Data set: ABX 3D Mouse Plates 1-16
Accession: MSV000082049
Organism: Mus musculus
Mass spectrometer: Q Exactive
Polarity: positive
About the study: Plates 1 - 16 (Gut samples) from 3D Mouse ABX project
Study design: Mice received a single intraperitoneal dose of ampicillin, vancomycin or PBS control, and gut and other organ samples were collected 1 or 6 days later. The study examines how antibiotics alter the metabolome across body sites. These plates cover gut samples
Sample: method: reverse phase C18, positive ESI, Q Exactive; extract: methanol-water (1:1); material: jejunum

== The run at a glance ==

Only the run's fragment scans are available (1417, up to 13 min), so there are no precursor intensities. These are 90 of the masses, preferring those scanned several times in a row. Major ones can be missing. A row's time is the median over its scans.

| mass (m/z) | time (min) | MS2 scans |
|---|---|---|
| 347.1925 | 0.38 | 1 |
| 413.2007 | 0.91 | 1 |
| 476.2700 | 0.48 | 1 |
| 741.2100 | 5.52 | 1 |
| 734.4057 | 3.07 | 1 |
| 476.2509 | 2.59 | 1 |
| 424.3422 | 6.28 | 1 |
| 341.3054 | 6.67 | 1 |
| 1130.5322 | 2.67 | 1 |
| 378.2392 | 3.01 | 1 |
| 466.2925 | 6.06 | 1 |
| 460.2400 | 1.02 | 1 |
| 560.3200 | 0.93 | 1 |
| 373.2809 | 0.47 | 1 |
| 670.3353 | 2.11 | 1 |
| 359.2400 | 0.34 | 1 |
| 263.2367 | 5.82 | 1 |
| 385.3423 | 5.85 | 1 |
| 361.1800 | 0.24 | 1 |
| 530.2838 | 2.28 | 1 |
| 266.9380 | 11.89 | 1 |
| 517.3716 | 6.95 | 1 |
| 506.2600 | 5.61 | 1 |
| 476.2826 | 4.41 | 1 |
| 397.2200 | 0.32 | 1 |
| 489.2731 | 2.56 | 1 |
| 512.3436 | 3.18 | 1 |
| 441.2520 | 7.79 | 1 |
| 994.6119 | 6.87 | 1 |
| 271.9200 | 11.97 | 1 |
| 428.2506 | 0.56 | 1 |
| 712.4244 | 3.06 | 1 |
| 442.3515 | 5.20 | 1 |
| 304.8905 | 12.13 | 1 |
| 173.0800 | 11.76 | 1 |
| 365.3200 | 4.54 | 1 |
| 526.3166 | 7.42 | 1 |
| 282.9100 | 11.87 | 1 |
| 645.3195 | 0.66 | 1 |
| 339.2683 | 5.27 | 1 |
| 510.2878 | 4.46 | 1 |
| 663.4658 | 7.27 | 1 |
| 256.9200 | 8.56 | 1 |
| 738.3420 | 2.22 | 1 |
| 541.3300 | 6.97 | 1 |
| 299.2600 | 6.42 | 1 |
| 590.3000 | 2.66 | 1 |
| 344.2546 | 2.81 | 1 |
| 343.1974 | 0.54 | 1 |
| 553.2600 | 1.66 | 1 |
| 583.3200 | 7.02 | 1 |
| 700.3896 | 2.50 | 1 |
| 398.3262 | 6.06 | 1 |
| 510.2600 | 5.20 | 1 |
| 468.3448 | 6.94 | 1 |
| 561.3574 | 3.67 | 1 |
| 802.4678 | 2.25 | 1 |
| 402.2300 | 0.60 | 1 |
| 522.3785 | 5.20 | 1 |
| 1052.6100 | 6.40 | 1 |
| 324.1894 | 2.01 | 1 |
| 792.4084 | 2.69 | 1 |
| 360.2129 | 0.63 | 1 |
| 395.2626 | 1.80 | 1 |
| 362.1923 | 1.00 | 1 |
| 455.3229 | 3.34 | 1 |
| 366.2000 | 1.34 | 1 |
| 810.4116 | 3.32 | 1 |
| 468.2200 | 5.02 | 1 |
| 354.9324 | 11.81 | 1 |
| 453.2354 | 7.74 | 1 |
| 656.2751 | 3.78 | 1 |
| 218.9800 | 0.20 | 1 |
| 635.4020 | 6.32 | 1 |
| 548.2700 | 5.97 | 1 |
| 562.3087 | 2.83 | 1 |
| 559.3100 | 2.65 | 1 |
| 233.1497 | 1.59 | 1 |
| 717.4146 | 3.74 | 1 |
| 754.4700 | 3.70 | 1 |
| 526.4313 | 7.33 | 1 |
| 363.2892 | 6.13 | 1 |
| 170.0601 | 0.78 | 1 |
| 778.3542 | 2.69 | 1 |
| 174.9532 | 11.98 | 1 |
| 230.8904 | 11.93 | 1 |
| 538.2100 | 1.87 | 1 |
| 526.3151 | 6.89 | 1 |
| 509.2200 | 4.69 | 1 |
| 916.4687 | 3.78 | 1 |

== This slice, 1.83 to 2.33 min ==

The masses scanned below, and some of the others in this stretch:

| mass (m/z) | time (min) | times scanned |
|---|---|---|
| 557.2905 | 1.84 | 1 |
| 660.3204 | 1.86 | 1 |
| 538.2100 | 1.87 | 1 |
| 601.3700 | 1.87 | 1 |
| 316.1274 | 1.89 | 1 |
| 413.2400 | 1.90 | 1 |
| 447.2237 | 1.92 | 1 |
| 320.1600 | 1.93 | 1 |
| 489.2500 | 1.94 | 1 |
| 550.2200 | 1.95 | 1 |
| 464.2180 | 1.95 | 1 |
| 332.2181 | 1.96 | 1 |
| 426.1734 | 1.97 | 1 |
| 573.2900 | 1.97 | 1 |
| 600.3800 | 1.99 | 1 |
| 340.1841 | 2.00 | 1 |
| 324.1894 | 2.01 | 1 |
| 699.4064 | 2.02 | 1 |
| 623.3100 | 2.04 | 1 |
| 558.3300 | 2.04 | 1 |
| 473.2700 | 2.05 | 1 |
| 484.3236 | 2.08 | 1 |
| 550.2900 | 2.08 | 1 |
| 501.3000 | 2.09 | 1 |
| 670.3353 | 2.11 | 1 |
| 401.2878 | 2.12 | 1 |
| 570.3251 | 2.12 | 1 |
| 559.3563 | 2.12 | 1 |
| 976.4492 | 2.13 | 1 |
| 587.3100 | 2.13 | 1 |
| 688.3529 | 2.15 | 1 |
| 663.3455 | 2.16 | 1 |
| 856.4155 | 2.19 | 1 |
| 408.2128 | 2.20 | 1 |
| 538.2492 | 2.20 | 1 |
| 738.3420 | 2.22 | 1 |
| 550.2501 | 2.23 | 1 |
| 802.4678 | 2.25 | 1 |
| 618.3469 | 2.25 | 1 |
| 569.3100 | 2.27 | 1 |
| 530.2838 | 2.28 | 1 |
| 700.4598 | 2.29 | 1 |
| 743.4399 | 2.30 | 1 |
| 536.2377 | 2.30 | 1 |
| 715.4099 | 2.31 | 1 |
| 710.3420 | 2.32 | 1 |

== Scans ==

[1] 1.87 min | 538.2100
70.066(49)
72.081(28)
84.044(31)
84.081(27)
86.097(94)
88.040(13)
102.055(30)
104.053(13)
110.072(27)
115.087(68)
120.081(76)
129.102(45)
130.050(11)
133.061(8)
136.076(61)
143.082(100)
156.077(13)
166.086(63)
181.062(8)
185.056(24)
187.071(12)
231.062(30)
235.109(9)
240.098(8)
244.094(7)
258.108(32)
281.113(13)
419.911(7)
Fragments with one fitting formula: 156.077 C6H10N3O2+, 143.082 C6H11N2O2+, 136.076 C8H10NO+, 130.050 C5H8NO3+, 120.081 C8H10N+, 115.087 C5H11N2O+, 110.072 C5H8N3+, 102.055 C4H8NO2+, 88.040 C3H6NO2+, 86.097 C5H12N+, 84.081 C5H10N+, 84.044 C4H6NO+, 72.081 C4H10N+, 70.066 C4H8N+. Often a marker: 136.076 (tyrosine immonium), 120.081 (phenylalanine immonium), 110.072 (histidine immonium); isomers are possible.

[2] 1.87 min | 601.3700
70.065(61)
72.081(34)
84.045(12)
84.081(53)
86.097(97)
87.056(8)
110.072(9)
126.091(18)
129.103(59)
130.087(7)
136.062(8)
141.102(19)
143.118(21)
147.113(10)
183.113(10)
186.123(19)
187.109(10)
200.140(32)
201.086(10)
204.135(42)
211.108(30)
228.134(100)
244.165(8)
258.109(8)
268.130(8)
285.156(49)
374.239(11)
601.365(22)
C26H49N8O8+; most likely C26H48N8O8 as [M+H]+. No structure assigned. Confidence 0.83.
Fragment ions:
  70.065: C4H8N+
  72.081: C4H10N+
  84.045: C4H6NO+
  84.081: C5H10N+
  86.097: C5H12N+
  87.056: C3H7N2O+
  110.072: C5H8N3+
  126.091: C7H12NO+
  130.087: C6H12NO2+
  136.062: C5H6N5+
  141.102: C7H13N2O+
  143.118: C7H15N2O+
  147.113: C6H15N2O2+
  183.113: C9H15N2O2+
  186.123: C8H16N3O2+
  187.109: C8H15N2O3+
  200.140: C9H18N3O2+
  201.086: C8H13N2O4+
  204.135: C8H18N3O3+
  211.108: C10H15N2O3+
  228.134: C10H18N3O3+
  244.165: C11H22N3O3+
  258.109: C10H16N3O5+
  374.239: C16H32N5O5+
  601.365: C26H49N8O8+ (precursor)

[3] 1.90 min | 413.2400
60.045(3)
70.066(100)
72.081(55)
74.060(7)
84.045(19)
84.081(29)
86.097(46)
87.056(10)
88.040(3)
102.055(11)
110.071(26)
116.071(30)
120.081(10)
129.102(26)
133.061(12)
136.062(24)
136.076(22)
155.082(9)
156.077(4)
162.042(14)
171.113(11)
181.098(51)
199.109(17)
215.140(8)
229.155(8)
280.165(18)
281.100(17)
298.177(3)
C19H33N4O6+; most likely C19H32N4O6 as [M+H]+. No structure assigned. Confidence 0.70.
Possible structures for C19H32N4O6 [M+H]+ (probability):
  CC(C)C(NC(=O)C(NC(=O)C1CCCN1)C(C)O)C(=O)N1CCCC1C(=O)O (in silico) (0.13)
  something else (0.87)
Fragment ions:
  70.066: C4H8N+
  72.081: C4H10N+
  74.060: C3H8NO+
  84.045: C4H6NO+
  84.081: C5H10N+
  86.097: C5H12N+
  87.056: C3H7N2O+
  102.055: C4H8NO2+
  110.071: C5H8N3+
  116.071: C5H10NO2+
  120.081: C8H10N+
  133.061: C4H9N2O3+
  136.076: C8H10NO+
  155.082: C7H11N2O2+
  162.042: C8H6N2O2+•
  171.113: C8H15N2O2+
  181.098: C9H13N2O2+
  199.109: C9H15N2O3+
  215.140: C10H19N2O3+
  229.155: C11H21N2O3+
  280.165: C14H22N3O3+

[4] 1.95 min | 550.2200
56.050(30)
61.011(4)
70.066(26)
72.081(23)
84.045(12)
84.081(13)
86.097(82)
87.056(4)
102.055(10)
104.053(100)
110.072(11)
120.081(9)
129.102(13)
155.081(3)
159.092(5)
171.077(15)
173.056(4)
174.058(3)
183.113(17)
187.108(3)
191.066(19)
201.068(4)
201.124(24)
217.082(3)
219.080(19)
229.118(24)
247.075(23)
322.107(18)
C21H36N5O10S+; most likely C21H35N5O10S as [M+H]+. No structure assigned. Confidence 0.90.
Fragment ions:
  56.050: C3H6N+
  70.066: C4H8N+
  72.081: C4H10N+
  84.045: C4H6NO+
  84.081: C5H10N+
  86.097: C5H12N+
  102.055: C4H8NO2+
  104.053: C4H10NS+
  110.072: C5H8N3+
  120.081: C8H10N+
  159.092: C10H11N2+
  171.077: C7H11N2O3+
  173.056: C6H9N2O4+
  183.113: C9H15N2O2+
  191.066: C6H11N2O5+
  201.124: C9H17N2O3+
  229.118: C10H17N2O4+

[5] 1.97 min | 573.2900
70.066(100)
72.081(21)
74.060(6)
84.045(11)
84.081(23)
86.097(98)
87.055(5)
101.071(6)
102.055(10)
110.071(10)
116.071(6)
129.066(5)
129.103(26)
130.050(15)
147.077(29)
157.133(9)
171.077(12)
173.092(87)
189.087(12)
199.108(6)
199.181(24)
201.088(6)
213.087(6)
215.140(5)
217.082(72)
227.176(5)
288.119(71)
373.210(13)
Best ion formula, uncertain: C24H41N6O10+. Confidence 0.62.
Fragment ions:
  70.066: C4H8N+
  72.081: C4H10N+
  74.060: C3H8NO+
  84.045: C4H6NO+
  84.081: C5H10N+
  86.097: C5H12N+
  87.055: C3H7N2O+
  101.071: C4H9N2O+
  102.055: C4H8NO2+
  110.071: C5H8N3+
  116.071: C5H10NO2+
  129.066: C5H9N2O2+
  130.050: C5H8NO3+
  147.077: C5H11N2O3+
  157.133: C8H17N2O+
  171.077: C7H11N2O3+
  173.092: C7H13N2O3+
  199.108: C9H15N2O3+
  199.181: C11H23N2O+
  201.088: C9H9N6+
  213.087: C9H13N2O4+
  215.140: C10H19N2O3+
  217.082: C8H13N2O5+
  227.176: C12H23N2O2+
  288.119: C11H18N3O6+

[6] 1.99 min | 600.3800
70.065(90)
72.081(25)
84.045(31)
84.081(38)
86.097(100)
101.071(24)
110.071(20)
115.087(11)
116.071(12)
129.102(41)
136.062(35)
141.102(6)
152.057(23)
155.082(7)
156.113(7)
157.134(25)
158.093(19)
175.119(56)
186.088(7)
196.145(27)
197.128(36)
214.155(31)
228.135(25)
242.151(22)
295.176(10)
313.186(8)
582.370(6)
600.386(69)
C26H50N9O7+; most likely C26H49N9O7 as [M+H]+. No structure assigned. Confidence 0.87. Class: Polypeptides.
Fragment ions:
  70.065: C4H8N+
  72.081: C4H10N+
  84.045: C4H6NO+
  84.081: C5H10N+
  86.097: C5H12N+
  101.071: C4H9N2O+
  110.071: C5H8N3+
  115.087: C5H11N2O+
  116.071: C5H10NO2+
  136.062: C5H6N5+
  141.102: C7H13N2O+
  152.057: C5H6N5O+
  155.082: C7H11N2O2+
  156.113: C7H14N3O+
  157.134: C8H17N2O+
  158.093: C6H12N3O2+
  175.119: C6H15N4O2+
  186.088: C7H12N3O3+
  196.145: C10H18N3O+
  197.128: C10H17N2O2+
  214.155: C10H20N3O2+
  228.135: C10H18N3O3+
  242.151: C11H20N3O3+
  600.386: C26H50N9O7+ (precursor)

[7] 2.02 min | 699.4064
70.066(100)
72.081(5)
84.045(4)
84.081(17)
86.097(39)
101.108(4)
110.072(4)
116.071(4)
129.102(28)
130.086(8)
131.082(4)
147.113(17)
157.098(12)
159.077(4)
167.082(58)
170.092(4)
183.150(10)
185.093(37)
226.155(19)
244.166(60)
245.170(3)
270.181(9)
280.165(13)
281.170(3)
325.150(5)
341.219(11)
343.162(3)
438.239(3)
Best ion formula, uncertain: C31H55N8O10+. Confidence 0.72.
Fragment ions:
  70.066: C4H8N+
  72.081: C4H10N+
  84.045: C4H6NO+
  84.081: C5H10N+
  86.097: C5H12N+
  101.108: C5H13N2+
  110.072: C5H8N3+
  130.086: C6H12NO2+
  131.082: C5H11N2O2+
  147.113: C6H15N2O2+
  157.098: C7H13N2O2+
  159.077: C6H11N2O3+
  167.082: C8H11N2O2+
  170.092: C7H12N3O2+
  183.150: C10H19N2O+
  185.093: C8H13N2O3+
  226.155: C11H20N3O2+
  244.166: C11H22N3O3+
  270.181: C13H24N3O3+
  280.165: C14H22N3O3+

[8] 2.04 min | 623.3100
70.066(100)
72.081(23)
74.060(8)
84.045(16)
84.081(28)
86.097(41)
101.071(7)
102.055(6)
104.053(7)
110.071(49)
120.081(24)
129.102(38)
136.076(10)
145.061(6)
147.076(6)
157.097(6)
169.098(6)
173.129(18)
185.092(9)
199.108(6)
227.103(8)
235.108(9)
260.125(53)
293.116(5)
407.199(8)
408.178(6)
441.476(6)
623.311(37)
Fragments with one fitting formula: 173.129 C8H17N2O2+, 169.098 C8H13N2O2+, 157.097 C7H13N2O2+, 147.076 C5H11N2O3+, 145.061 C5H9N2O3+, 136.076 C8H10NO+, 120.081 C8H10N+, 110.071 C5H8N3+, 102.055 C4H8NO2+, 101.071 C4H9N2O+, 86.097 C5H12N+, 84.081 C5H10N+, 84.045 C4H6NO+, 74.060 C3H8NO+, 72.081 C4H10N+, 70.066 C4H8N+. Often a marker: 120.081 (phenylalanine immonium), 110.071 (histidine immonium), 86.097 (leucine or isoleucine immonium); isomers are possible.

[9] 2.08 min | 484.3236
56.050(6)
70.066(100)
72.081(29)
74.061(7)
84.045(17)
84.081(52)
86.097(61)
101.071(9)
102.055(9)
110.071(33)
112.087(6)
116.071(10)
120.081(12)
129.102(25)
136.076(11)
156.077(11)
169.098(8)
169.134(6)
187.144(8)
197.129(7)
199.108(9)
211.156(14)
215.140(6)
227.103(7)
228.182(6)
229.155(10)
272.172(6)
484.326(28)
C22H42N7O5+; most likely C22H41N7O5 as [M+H]+. No structure assigned. Confidence 0.79.
Fragment ions:
  56.050: C3H6N+
  70.066: C4H8N+
  72.081: C4H10N+
  74.061: C3H8NO+
  84.045: C4H6NO+
  84.081: C5H10N+
  86.097: C5H12N+
  101.071: C4H9N2O+
  102.055: C4H8NO2+
  110.071: C5H8N3+
  112.087: C5H10N3+
  116.071: C5H10NO2+
  120.081: C8H10N+
  136.076: C8H10NO+
  156.077: C6H10N3O2+
  169.098: C8H13N2O2+
  169.134: C9H17N2O+
  187.144: C9H19N2O2+
  197.129: C10H17N2O2+
  199.108: C9H15N2O3+
  211.156: C10H19N4O+
  215.140: C10H19N2O3+
  227.103: C10H15N2O4+
  228.182: C10H22N5O+
  229.155: C11H21N2O3+
  272.172: C11H22N5O3+
  484.326: C22H42N7O5+ (precursor)

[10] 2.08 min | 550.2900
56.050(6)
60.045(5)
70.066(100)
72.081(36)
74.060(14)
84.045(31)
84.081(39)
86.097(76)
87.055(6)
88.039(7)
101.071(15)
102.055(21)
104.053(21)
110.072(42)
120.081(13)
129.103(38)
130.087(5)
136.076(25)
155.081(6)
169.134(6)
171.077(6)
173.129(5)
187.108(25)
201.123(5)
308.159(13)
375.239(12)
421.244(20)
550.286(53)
Fragments with one fitting formula: 173.129 C8H17N2O2+, 171.077 C7H11N2O3+, 169.134 C9H17N2O+, 155.081 C7H11N2O2+, 136.076 C8H10NO+, 120.081 C8H10N+, 110.072 C5H8N3+, 102.055 C4H8NO2+, 101.071 C4H9N2O+, 88.039 C3H6NO2+, 87.055 C3H7N2O+, 86.097 C5H12N+, 84.081 C5H10N+, 84.045 C4H6NO+, 74.060 C3H8NO+, 72.081 C4H10N+, 70.066 C4H8N+, 60.045 C2H6NO+, 56.050 C3H6N+. Often a marker: 136.076 (tyrosine immonium), 110.072 (histidine immonium), 86.097 (leucine or isoleucine immonium); isomers are possible.

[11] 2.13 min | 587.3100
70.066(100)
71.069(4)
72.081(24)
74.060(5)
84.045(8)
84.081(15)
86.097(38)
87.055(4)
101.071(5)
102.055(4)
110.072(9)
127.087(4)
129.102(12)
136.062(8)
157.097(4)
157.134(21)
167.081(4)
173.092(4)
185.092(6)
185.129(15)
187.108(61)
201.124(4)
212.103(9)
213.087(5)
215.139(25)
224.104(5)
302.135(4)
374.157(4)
Fragments with one fitting formula: 157.134 C8H17N2O+, 136.062 C5H6N5+, 110.072 C5H8N3+, 86.097 C5H12N+, 84.081 C5H10N+, 84.045 C4H6NO+, 74.060 C3H8NO+, 72.081 C4H10N+, 70.066 C4H8N+. Often a marker: 86.097 (leucine or isoleucine immonium), 70.066 (proline immonium); isomers are possible.

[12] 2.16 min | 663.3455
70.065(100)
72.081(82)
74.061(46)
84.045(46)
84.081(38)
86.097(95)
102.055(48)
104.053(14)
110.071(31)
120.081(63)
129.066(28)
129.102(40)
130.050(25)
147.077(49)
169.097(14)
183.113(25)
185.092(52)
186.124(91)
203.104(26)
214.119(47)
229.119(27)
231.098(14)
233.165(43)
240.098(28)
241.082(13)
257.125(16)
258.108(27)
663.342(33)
Best ion formula, uncertain: C30H47N8O9+. Another ion of the same compound would help confirm this. Confidence 0.63.
Fragment ions:
  70.065: C4H8N+
  72.081: C4H10N+
  74.061: C3H8NO+
  84.045: C4H6NO+
  84.081: C5H10N+
  86.097: C5H12N+
  102.055: C4H8NO2+
  110.071: C5H8N3+
  120.081: C8H10N+
  129.066: C5H9N2O2+
  130.050: C5H8NO3+
  147.077: C5H11N2O3+
  169.097: C8H13N2O2+
  183.113: C9H15N2O2+
  185.092: C8H13N2O3+
  186.124: C8H16N3O2+
  214.119: C9H16N3O3+
  231.098: C9H15N2O5+
  233.165: C14H21N2O+
  240.098: C10H14N3O4+
  241.082: C10H13N2O5+
  258.108: C10H16N3O5+
  663.342: C30H47N8O9+ (precursor)

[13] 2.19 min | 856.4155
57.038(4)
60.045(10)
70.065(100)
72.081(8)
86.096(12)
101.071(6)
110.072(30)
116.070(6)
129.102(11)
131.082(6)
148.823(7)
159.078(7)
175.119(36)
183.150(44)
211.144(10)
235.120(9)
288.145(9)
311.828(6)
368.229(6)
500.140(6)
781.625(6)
Fragments with one fitting formula: 131.082 C5H11N2O2+, 116.070 C5H10NO2+, 110.072 C5H8N3+, 101.071 C4H9N2O+, 86.096 C5H12N+, 72.081 C4H10N+, 70.065 C4H8N+, 60.045 C2H6NO+. Often a marker: 110.072 (histidine immonium), 70.065 (proline immonium); isomers are possible.

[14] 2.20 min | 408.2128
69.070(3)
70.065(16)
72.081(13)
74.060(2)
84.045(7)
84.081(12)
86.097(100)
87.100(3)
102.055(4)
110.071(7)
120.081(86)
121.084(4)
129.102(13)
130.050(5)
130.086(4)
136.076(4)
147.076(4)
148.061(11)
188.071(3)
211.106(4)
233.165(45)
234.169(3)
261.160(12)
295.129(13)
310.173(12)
C20H30N3O6+; most likely C20H29N3O6 as [M+H]+. No structure assigned. Confidence 0.96. Class: Polypeptides.
Possible structures for C20H29N3O6 [M+H]+ (probability):
  Leu-Phe-Glu, CC(C)CC(N)C(=O)NC(Cc1ccccc1)C(=O)NC(CCC(=O)O)C(=O)O (0.28)
  Ile-Phe-Glu, CCC(C)C(N)C(=O)NC(Cc1ccccc1)C(=O)NC(CCC(=O)O)C(=O)O (0.17)
  something else (0.55)
Fragment ions:
  70.065: C4H8N+
  72.081: C4H10N+
  84.045: C4H6NO+
  84.081: C5H10N+
  86.097: C5H12N+
  110.071: C5H8N3+
  120.081: C8H10N+
  130.050: C5H8NO3+
  148.061: C5H10NO4+
  233.165: C14H21N2O+
  261.160: C15H21N2O2+
  295.129: C14H19N2O5+

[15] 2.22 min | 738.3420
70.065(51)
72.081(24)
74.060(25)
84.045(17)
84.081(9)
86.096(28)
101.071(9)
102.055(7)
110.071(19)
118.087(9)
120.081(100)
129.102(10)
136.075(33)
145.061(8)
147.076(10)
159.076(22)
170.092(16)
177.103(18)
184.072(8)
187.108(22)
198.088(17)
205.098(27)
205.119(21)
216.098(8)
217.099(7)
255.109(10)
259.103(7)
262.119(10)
Fragments with one fitting formula: 170.092 C7H12N3O2+, 159.076 C6H11N2O3+, 147.076 C5H11N2O3+, 145.061 C5H9N2O3+, 120.081 C8H10N+, 118.087 C5H12NO2+, 110.071 C5H8N3+, 102.055 C4H8NO2+, 101.071 C4H9N2O+, 86.096 C5H12N+, 84.081 C5H10N+, 84.045 C4H6NO+, 74.060 C3H8NO+, 72.081 C4H10N+, 70.065 C4H8N+. Often a marker: 120.081 (phenylalanine immonium), 110.071 (histidine immonium), 84.045 (glutamate or glutamine fragment); isomers are possible.

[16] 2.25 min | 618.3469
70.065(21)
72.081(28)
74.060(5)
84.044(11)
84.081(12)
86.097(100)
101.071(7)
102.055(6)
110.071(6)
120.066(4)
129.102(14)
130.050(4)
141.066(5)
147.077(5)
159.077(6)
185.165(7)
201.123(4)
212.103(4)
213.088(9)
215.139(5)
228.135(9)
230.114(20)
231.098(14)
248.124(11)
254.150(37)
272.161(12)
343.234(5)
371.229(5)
Best ion formula, uncertain: C26H48N7O10+. Confidence 0.75.
Possible structures for C26H47N7O10 [M+H]+ (probability):
  CC(C)CC(NC(=O)C(NC(=O)CN)C(C)O)C(=O)NC(C(=O)NC(CCC(N)=O)C(=O)NC(C(=O)O)C(C)O)C(C)C (in silico) (0.12)
  something else (0.88)
Fragment ions:
  70.065: C4H8N+
  72.081: C4H10N+
  74.060: C3H8NO+
  84.044: C4H6NO+
  84.081: C5H10N+
  86.097: C5H12N+
  101.071: C4H9N2O+
  102.055: C4H8NO2+
  110.071: C5H8N3+
  141.066: C6H9N2O2+
  147.077: C5H11N2O3+
  159.077: C6H11N2O3+
  185.165: C10H21N2O+
  215.139: C10H19N2O3+
  228.135: C10H18N3O3+
  230.114: C9H16N3O4+
  231.098: C9H15N2O5+
  248.124: C9H18N3O5+
  254.150: C12H20N3O3+
  272.161: C12H22N3O4+
  343.234: C16H31N4O4+

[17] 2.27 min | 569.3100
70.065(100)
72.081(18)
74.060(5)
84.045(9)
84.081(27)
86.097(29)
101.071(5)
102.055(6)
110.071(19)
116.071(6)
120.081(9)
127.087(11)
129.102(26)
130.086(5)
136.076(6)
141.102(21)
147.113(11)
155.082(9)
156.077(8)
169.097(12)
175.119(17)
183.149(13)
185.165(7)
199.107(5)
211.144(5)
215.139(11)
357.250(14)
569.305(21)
Fragments with one fitting formula: 169.097 C8H13N2O2+, 156.077 C6H10N3O2+, 155.082 C7H11N2O2+, 147.113 C6H15N2O2+, 141.102 C7H13N2O+, 136.076 C8H10NO+, 127.087 C6H11N2O+, 120.081 C8H10N+, 116.071 C5H10NO2+, 110.071 C5H8N3+, 102.055 C4H8NO2+, 101.071 C4H9N2O+, 86.097 C5H12N+, 84.081 C5H10N+, 84.045 C4H6NO+, 72.081 C4H10N+, 70.065 C4H8N+. Often a marker: 110.071 (histidine immonium), 86.097 (leucine or isoleucine immonium), 84.081 (lysine or pipecolate immonium); isomers are possible.

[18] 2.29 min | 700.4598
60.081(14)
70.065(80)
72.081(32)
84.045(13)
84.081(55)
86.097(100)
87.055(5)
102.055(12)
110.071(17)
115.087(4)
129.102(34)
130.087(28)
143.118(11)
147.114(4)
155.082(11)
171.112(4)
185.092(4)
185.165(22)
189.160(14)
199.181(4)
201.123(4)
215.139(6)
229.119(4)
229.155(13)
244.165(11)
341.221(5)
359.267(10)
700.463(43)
Fragments with one fitting formula: 155.082 C7H11N2O2+, 143.118 C7H15N2O+, 130.087 C6H12NO2+, 110.071 C5H8N3+, 102.055 C4H8NO2+, 86.097 C5H12N+, 84.081 C5H10N+, 84.045 C4H6NO+, 72.081 C4H10N+, 70.065 C4H8N+, 60.081 C3H10N+. Often a marker: 110.071 (histidine immonium), 86.097 (leucine or isoleucine immonium), 84.081 (lysine or pipecolate immonium); isomers are possible.

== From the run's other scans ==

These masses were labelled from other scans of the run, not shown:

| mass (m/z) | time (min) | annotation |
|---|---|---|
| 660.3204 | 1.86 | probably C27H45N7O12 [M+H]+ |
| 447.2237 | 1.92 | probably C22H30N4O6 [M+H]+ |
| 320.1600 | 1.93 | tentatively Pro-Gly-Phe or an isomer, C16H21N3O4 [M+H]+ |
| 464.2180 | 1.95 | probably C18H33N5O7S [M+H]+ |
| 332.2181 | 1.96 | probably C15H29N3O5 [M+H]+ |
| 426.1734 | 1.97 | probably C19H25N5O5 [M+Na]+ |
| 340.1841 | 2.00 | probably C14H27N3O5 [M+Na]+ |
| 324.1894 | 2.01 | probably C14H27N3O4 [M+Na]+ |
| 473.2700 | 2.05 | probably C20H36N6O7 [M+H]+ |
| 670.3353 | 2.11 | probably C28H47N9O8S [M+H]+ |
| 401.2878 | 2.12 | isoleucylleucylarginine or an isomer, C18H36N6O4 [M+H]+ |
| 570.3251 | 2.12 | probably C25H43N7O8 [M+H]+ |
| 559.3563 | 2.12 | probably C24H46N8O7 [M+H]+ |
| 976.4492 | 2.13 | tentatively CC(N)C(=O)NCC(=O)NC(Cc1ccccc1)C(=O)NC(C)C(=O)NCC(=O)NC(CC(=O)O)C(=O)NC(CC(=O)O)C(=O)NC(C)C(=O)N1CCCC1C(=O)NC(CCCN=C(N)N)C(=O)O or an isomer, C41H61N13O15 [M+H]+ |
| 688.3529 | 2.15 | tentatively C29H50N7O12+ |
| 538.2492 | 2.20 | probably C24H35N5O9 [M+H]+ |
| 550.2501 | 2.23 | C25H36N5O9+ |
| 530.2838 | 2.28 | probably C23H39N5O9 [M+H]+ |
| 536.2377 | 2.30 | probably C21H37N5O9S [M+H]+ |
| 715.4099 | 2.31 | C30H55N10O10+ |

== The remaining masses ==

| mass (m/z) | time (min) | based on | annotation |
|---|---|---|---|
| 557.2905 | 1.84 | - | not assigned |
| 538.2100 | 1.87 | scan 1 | not assigned |
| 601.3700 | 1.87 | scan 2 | probably C26H48N8O8 [M+H]+ |
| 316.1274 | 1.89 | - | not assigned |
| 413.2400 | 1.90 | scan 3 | probably C19H32N4O6 [M+H]+ |
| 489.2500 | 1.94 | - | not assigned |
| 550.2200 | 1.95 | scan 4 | probably C21H35N5O10S [M+H]+ |
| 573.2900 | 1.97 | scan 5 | tentatively C24H41N6O10+ |
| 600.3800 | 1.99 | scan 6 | probably C26H49N9O7 [M+H]+ |
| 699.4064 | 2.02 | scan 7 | tentatively C31H55N8O10+ |
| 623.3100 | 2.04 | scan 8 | not assigned |
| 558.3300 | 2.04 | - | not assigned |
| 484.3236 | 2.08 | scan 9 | probably C22H41N7O5 [M+H]+ |
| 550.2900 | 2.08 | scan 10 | not assigned |
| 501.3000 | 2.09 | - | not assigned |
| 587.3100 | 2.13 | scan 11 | not assigned |
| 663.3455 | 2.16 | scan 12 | tentatively C30H47N8O9+ |
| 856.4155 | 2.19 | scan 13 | not assigned |
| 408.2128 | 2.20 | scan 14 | probably C20H29N3O6 [M+H]+ |
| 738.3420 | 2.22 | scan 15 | not assigned |
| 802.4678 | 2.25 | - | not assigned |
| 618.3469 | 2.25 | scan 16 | tentatively C26H48N7O10+ |
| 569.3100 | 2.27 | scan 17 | not assigned |
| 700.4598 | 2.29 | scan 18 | not assigned |
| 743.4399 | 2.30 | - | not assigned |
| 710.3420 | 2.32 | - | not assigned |